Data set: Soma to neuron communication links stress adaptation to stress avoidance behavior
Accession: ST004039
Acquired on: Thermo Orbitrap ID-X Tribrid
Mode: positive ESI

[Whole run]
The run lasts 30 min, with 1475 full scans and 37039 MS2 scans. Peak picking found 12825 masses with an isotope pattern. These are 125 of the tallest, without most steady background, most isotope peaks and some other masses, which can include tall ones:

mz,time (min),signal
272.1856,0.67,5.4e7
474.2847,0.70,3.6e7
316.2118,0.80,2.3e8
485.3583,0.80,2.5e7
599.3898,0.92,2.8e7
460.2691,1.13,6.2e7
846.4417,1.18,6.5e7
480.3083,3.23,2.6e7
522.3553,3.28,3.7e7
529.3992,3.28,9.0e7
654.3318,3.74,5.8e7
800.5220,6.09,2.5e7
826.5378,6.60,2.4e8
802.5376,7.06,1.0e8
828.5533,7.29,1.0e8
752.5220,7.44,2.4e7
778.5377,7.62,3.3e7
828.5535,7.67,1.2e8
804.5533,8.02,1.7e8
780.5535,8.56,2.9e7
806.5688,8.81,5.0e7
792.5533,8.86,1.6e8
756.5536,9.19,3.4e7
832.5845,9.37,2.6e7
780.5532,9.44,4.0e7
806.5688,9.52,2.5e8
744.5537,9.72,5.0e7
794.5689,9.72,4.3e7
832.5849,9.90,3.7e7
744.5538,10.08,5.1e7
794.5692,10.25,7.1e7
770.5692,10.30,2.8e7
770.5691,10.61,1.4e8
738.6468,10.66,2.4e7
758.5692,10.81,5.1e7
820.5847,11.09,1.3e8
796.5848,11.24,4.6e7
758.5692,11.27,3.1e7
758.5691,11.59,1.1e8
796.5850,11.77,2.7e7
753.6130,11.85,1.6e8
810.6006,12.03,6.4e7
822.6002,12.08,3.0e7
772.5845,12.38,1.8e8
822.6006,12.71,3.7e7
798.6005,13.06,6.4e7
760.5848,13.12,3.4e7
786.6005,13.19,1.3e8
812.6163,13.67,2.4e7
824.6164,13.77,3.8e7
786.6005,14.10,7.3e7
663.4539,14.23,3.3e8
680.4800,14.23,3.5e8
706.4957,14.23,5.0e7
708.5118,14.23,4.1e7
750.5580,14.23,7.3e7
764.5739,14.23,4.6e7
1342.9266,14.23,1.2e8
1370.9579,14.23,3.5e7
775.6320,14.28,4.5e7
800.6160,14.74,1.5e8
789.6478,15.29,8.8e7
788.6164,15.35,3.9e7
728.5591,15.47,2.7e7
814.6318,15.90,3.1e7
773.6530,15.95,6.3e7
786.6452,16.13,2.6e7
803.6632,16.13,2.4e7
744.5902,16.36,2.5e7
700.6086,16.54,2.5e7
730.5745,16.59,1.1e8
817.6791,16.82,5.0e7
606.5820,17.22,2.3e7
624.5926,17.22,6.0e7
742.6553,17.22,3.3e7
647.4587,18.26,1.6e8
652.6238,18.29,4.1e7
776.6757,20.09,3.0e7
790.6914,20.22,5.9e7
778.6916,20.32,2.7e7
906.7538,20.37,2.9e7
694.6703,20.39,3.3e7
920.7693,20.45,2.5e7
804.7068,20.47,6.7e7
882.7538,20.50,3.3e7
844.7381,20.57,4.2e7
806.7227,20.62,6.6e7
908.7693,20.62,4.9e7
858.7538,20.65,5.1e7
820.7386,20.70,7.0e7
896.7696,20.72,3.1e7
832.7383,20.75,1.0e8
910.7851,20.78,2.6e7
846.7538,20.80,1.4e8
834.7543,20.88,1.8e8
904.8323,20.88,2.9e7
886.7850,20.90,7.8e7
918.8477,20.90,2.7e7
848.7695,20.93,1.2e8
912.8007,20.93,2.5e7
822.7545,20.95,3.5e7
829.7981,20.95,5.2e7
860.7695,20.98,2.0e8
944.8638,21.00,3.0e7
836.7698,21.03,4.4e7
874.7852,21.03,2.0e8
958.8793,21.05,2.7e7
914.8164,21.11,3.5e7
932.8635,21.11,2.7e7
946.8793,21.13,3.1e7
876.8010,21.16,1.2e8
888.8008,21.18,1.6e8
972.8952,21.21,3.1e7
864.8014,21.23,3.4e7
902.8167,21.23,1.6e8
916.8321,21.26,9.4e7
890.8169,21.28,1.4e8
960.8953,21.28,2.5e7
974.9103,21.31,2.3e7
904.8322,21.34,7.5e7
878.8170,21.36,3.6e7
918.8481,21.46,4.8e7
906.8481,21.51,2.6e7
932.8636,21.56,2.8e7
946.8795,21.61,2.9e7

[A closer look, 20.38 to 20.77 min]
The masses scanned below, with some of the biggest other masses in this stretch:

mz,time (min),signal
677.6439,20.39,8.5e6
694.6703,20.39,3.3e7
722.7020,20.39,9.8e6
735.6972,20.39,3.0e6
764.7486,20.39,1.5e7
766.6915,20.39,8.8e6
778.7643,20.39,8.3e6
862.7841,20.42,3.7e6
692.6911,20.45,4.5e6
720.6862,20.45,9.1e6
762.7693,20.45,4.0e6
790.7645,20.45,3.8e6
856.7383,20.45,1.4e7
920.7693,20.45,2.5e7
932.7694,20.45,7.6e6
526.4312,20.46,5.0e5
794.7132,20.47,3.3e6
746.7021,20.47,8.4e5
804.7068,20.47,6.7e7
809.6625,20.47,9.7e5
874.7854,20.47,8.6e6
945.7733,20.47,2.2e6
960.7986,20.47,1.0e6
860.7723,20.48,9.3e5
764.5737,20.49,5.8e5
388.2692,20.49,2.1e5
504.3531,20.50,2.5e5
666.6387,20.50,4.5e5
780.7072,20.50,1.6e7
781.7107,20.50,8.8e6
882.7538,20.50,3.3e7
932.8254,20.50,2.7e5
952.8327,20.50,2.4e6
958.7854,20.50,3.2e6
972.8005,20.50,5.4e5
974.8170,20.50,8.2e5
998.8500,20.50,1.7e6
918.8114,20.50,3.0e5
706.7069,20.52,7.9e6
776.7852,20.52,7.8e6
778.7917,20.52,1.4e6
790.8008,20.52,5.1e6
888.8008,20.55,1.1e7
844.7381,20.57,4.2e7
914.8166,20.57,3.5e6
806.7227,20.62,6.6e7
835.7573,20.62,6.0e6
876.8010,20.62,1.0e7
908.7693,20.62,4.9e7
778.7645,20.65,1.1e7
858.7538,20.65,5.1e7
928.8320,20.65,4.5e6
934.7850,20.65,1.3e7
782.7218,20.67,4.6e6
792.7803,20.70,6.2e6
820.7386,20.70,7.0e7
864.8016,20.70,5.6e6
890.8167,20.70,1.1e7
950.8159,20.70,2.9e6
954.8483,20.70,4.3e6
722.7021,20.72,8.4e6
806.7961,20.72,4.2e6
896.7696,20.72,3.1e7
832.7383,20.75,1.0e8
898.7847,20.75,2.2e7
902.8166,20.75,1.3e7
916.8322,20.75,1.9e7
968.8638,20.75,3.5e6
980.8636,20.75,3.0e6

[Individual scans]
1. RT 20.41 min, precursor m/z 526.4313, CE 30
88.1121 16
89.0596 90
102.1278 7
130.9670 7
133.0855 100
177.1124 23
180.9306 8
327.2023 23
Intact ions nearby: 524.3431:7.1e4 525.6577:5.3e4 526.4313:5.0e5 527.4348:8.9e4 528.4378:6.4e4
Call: Ion C27H60NO8+, likely [M+NH4]+ of C27H56O8; structure open. Likely class: Organooxygen compounds.
Candidates for C27H56O8 [M+NH4]+, with the chance of each: CCCCCCCCCCCCCOCCOCCOCCOCCOCCOCCOCCO, p=0.19; CCCCCCCCCCCC(C)OCCOCCOCCOCCOCCOCCOCCO (in silico), p=0.10; other, p=0.71

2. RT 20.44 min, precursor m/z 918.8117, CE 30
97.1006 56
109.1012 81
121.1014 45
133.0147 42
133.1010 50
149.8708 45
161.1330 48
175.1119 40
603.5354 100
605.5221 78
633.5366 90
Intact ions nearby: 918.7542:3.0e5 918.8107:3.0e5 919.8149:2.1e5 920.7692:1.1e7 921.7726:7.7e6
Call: Ion formula C57H108NO7+; adduct and structure open. A better scan would help confirm this. The spectrum may be mixed.
Peaks: m/z 603.5354 C39H71O4+; m/z 175.1119 C12H15O+; m/z 161.1330 C12H17+; m/z 133.1010 C10H13+; m/z 121.1014 C9H13+; m/z 109.1012 C8H13+; m/z 97.1006 C7H13+

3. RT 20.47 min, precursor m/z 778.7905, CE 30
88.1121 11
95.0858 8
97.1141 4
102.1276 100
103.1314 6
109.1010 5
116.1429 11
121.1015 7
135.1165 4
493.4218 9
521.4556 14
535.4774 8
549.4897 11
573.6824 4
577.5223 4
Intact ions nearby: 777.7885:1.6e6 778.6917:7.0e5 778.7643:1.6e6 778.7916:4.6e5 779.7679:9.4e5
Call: Fragments with one fitting formula: 116.1429 C7H18N+, 109.1010 C8H13+, 102.1276 C6H16N+, 95.0858 C7H11+, 88.1121 C5H14N+. The spectrum may be mixed.

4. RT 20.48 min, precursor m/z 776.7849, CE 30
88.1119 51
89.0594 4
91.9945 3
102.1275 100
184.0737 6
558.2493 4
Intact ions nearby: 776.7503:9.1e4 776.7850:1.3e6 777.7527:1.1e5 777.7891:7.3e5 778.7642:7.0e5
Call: Fragments with one fitting formula: 102.1275 C6H16N+, 88.1119 C5H14N+.

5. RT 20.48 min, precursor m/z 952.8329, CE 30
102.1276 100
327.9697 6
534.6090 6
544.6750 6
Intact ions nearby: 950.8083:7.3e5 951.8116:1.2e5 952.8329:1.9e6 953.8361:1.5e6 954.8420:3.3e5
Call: Best ion formula, uncertain: C61H110NO6+.

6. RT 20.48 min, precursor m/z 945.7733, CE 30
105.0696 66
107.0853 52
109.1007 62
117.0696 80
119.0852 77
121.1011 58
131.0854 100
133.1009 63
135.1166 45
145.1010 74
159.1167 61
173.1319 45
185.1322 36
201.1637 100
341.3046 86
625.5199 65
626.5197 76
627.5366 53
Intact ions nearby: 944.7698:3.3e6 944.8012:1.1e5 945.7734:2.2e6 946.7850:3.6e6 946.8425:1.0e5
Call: Ion formula C61H102NO6+; adduct and structure open. What was isolated is the M+1 isotope of that ion.

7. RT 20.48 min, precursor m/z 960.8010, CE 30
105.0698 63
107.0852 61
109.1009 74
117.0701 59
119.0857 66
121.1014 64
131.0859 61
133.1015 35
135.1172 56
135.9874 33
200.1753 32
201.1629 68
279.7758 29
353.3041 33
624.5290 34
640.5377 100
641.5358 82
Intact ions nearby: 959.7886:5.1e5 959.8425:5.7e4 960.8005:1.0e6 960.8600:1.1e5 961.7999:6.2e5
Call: Ion formula C62H106NO6+; adduct and structure open.
Peaks: m/z 641.5358 C41H71NO4+•; m/z 353.3041 C22H41O3+; m/z 201.1629 C15H21+; m/z 135.1172 C10H15+; m/z 133.1015 C10H13+; m/z 131.0859 C10H11+; m/z 121.1014 C9H13+; m/z 119.0857 C9H11+; m/z 117.0701 C9H9+; m/z 109.1009 C8H13+; m/z 107.0852 C8H11+; m/z 105.0698 C8H9+

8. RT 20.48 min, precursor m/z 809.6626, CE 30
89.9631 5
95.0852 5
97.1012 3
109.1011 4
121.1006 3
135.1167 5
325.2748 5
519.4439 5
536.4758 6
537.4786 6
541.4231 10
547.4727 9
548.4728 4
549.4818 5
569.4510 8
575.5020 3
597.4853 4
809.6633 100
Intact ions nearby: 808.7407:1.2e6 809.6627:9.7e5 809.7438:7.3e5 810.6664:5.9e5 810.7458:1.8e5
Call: Best ion formula, uncertain: C50H90NaO6+.
Peaks: m/z 809.6633 C50H90NaO6+ (precursor); m/z 575.5020 C37H67O4+; m/z 547.4727 C35H63O4+; m/z 135.1167 C10H15+; m/z 121.1006 C9H13+; m/z 109.1011 C8H13+; m/z 97.1012 C7H13+; m/z 95.0852 C7H11+

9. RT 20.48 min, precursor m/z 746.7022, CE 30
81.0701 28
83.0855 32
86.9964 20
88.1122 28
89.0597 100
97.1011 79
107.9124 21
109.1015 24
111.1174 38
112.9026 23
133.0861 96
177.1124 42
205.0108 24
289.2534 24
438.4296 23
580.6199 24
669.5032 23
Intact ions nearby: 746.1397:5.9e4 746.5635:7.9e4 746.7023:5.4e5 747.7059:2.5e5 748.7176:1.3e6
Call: Fragments with one fitting formula: 133.0861 C6H13O3+, 109.1015 C8H13+, 97.1011 C7H13+, 89.0597 C4H9O2+, 88.1122 C5H14N+, 83.0855 C6H11+, 81.0701 C6H9+. Possible markers: 133.0861 (polyethylene glycol unit), 89.0597 (polyethylene glycol unit).

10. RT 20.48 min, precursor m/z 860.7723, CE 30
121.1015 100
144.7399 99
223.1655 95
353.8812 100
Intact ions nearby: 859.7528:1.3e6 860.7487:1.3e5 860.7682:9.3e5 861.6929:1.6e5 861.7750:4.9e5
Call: Best ion formula, uncertain: C54H102NO6+. A better scan would help confirm this. Much of the strong signal is not assigned to this ion.

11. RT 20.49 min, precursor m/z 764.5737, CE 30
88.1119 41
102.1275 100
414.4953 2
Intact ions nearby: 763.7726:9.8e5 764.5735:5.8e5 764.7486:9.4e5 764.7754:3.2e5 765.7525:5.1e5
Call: Fragments with one fitting formula: 102.1275 C6H16N+, 88.1119 C5H14N+. The spectrum may be mixed.

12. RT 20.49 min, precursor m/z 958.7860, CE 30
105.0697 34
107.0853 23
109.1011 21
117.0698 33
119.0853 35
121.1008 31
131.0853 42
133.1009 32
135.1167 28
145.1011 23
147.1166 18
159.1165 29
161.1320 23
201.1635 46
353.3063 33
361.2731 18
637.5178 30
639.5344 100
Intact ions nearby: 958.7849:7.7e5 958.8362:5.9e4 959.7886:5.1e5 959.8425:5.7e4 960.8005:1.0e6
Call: Ion formula C62H104NO6+; adduct and structure open.
Peaks: m/z 639.5344 C42H71O4+; m/z 637.5178 C42H69O4+; m/z 361.2731 C23H37O3+; m/z 353.3063 C25H39N+•; m/z 201.1635 C15H21+; m/z 161.1320 C12H17+; m/z 159.1165 C12H15+; m/z 147.1166 C11H15+; m/z 145.1011 C11H13+; m/z 135.1167 C10H15+; m/z 133.1009 C10H13+; m/z 131.0853 C10H11+; m/z 121.1008 C9H13+; m/z 119.0853 C9H11+; m/z 117.0698 C9H9+; m/z 109.1011 C8H13+; m/z 107.0853 C8H11+; m/z 105.0697 C8H9+

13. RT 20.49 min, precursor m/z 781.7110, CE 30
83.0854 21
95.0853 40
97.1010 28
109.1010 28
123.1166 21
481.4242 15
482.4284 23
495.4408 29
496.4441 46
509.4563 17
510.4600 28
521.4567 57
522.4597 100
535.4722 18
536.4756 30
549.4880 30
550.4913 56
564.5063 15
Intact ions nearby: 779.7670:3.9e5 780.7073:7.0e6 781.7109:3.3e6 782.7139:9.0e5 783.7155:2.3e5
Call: Ion formula C48H94NO6+; adduct and structure open. What was isolated is the M+1 isotope of that ion.

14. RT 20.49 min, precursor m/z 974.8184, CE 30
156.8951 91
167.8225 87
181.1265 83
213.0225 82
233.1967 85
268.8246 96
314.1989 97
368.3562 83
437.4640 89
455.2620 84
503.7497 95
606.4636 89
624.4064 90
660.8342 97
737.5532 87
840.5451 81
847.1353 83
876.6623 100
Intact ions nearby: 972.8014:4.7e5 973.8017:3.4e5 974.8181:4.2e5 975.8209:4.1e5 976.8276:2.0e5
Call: Best ion formula, uncertain: C63H108NO6+. A better scan would help confirm this. Much of the strong signal is not assigned to this ion.

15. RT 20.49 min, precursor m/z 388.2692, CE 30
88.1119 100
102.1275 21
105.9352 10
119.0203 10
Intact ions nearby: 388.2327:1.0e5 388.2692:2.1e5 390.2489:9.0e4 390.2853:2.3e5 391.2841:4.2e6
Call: Best ion formula, uncertain: C20H38NO6+. A better scan would help confirm this.
Peaks: m/z 102.1275 C6H16N+; m/z 88.1119 C5H14N+

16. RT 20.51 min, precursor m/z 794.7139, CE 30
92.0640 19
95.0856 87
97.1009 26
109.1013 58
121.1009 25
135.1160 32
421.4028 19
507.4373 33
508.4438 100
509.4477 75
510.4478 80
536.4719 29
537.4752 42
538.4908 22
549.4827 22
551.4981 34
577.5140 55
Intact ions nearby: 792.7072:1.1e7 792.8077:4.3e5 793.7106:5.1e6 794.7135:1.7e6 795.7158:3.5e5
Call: Fragments with one fitting formula: 121.1009 C9H13+, 109.1013 C8H13+, 97.1009 C7H13+, 95.0856 C7H11+.

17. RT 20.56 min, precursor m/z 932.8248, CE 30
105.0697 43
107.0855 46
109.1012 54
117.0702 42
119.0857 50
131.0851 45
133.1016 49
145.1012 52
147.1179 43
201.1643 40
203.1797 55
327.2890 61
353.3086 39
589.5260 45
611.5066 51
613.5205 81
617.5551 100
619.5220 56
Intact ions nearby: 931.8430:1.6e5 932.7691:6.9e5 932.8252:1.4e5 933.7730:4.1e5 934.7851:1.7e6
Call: Fragments with one fitting formula: 145.1012 C11H13+, 131.0851 C10H11+, 119.0857 C9H11+, 109.1012 C8H13+, 107.0855 C8H11+, 105.0697 C8H9+. The spectrum may be mixed.

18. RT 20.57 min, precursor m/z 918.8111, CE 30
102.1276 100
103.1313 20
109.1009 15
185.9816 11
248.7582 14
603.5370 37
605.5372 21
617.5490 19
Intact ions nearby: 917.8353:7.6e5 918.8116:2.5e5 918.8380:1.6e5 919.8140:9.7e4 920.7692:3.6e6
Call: Ion formula C57H108NO7+; adduct and structure open. A better scan would help confirm this.
Peaks: m/z 617.5490 C40H73O4+; m/z 605.5372 C38H71NO4+•; m/z 109.1009 C8H13+

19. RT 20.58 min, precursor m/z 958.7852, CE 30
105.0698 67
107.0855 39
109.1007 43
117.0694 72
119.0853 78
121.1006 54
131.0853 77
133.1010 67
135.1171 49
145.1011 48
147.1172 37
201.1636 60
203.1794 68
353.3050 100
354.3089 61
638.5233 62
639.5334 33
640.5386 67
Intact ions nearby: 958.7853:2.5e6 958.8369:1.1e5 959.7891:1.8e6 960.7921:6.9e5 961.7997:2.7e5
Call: Ion C62H104NO6+, likely [M+NH4]+ of C62H100O6; structure open.
Peaks: m/z 639.5334 C42H71O4+; m/z 353.3050 C22H41O3+; m/z 203.1794 C15H23+; m/z 201.1636 C15H21+; m/z 147.1172 C11H15+; m/z 145.1011 C11H13+; m/z 135.1171 C10H15+; m/z 133.1010 C10H13+; m/z 131.0853 C10H11+; m/z 121.1006 C9H13+; m/z 119.0853 C9H11+; m/z 117.0694 C9H9+; m/z 109.1007 C8H13+; m/z 107.0855 C8H11+; m/z 105.0698 C8H9+

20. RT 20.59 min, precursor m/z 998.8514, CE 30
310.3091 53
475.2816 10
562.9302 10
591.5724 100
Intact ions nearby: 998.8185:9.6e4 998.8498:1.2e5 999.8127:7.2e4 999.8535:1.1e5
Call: Ion C59H117NO8P+, likely [M+H]+ of C59H116NO8P; structure open.

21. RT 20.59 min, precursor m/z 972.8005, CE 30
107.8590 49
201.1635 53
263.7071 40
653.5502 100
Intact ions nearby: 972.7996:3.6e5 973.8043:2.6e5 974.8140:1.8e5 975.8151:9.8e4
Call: Best ion formula, uncertain: C63H106NO6+.
Peaks: m/z 653.5502 C43H73O4+; m/z 201.1635 C15H21+

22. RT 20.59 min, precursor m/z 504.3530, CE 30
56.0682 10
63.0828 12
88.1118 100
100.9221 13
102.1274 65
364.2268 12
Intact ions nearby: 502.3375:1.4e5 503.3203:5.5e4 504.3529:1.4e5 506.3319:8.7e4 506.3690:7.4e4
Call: Formula candidates: C26H50NO8+ 0.30. Fragments with one fitting formula: 102.1274 C6H16N+, 88.1118 C5H14N+.

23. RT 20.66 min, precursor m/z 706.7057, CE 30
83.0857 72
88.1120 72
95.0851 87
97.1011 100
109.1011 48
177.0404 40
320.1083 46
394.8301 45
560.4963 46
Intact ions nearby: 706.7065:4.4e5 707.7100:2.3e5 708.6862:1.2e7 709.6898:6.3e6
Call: Ion formula C46H92NO3+; adduct and structure open. A better scan would help confirm this.
Peaks: m/z 109.1011 C8H13+; m/z 97.1011 C7H13+; m/z 95.0851 C7H11+; m/z 83.0857 C6H11+

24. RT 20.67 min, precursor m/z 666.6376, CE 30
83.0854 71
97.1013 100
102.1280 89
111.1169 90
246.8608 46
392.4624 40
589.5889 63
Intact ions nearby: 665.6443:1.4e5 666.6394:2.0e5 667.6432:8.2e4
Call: Ion formula C42H84NO4+; adduct and structure open.
Peaks: m/z 111.1169 C8H15+; m/z 97.1013 C7H13+; m/z 83.0854 C6H11+

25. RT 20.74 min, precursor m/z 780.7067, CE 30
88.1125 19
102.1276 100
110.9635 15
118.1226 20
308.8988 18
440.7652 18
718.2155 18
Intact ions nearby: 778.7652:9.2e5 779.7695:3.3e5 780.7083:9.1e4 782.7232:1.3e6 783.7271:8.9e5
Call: Best ion formula, uncertain: C48H94NO6+.

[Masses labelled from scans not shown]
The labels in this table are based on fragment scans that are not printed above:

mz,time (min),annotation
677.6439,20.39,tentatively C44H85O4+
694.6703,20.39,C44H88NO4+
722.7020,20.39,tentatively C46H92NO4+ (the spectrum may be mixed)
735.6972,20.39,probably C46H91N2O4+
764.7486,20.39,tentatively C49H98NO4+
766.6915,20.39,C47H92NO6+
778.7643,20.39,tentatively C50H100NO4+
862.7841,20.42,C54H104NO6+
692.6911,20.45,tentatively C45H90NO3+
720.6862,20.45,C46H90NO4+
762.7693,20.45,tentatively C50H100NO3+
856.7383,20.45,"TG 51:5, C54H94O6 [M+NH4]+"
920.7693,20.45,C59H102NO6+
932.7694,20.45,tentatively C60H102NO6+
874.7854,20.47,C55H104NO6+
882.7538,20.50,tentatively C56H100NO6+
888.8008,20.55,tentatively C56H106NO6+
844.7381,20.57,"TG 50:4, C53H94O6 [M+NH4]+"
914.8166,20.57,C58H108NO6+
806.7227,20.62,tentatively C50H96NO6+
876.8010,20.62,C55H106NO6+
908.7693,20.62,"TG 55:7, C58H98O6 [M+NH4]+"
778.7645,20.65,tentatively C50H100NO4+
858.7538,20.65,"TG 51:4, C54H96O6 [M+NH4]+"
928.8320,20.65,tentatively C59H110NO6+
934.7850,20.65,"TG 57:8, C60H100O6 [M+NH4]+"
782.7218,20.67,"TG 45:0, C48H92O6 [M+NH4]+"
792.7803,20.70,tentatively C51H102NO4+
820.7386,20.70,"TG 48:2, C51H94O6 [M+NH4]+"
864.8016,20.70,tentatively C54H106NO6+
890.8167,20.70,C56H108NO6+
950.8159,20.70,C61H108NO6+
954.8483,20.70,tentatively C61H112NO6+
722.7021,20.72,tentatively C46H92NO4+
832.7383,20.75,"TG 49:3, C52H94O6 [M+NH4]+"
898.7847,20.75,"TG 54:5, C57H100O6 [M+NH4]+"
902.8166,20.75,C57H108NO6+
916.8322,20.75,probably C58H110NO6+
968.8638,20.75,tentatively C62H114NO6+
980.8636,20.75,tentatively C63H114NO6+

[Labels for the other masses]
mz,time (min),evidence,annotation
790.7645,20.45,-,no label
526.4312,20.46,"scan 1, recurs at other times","probably C27H56O8 [M+NH4]+ (perhaps background, or a peak's tail)"
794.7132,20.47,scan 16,no label
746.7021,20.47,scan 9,no label
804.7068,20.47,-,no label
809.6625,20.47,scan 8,tentatively C50H90NaO6+
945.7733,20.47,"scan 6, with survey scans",probably an isotope peak of 944.7696
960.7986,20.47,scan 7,C62H106NO6+
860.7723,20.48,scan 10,tentatively C54H102NO6+ (the spectrum may be mixed)
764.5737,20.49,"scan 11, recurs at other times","no label (perhaps background, or a peak's tail)"
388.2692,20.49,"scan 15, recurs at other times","tentatively C20H38NO6+ (perhaps background, or a peak's tail)"
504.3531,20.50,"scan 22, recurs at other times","no label (perhaps background, or a peak's tail)"
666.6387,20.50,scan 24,C42H84NO4+
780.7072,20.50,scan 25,tentatively C48H94NO6+
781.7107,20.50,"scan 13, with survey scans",probably an isotope peak of 780.7072
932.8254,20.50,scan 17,no label
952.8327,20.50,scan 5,tentatively C61H110NO6+
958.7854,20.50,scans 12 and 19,probably C62H100O6 [M+NH4]+
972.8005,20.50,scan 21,tentatively C63H106NO6+
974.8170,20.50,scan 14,tentatively C63H108NO6+ (the spectrum may be mixed)
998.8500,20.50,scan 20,probably C59H116NO8P [M+H]+
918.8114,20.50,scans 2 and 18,probably C57H108NO7+ (the spectrum may be mixed)
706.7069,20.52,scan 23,probably C46H92NO3+
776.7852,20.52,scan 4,no label
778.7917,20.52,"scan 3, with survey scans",probably an isotope peak of 776.7852
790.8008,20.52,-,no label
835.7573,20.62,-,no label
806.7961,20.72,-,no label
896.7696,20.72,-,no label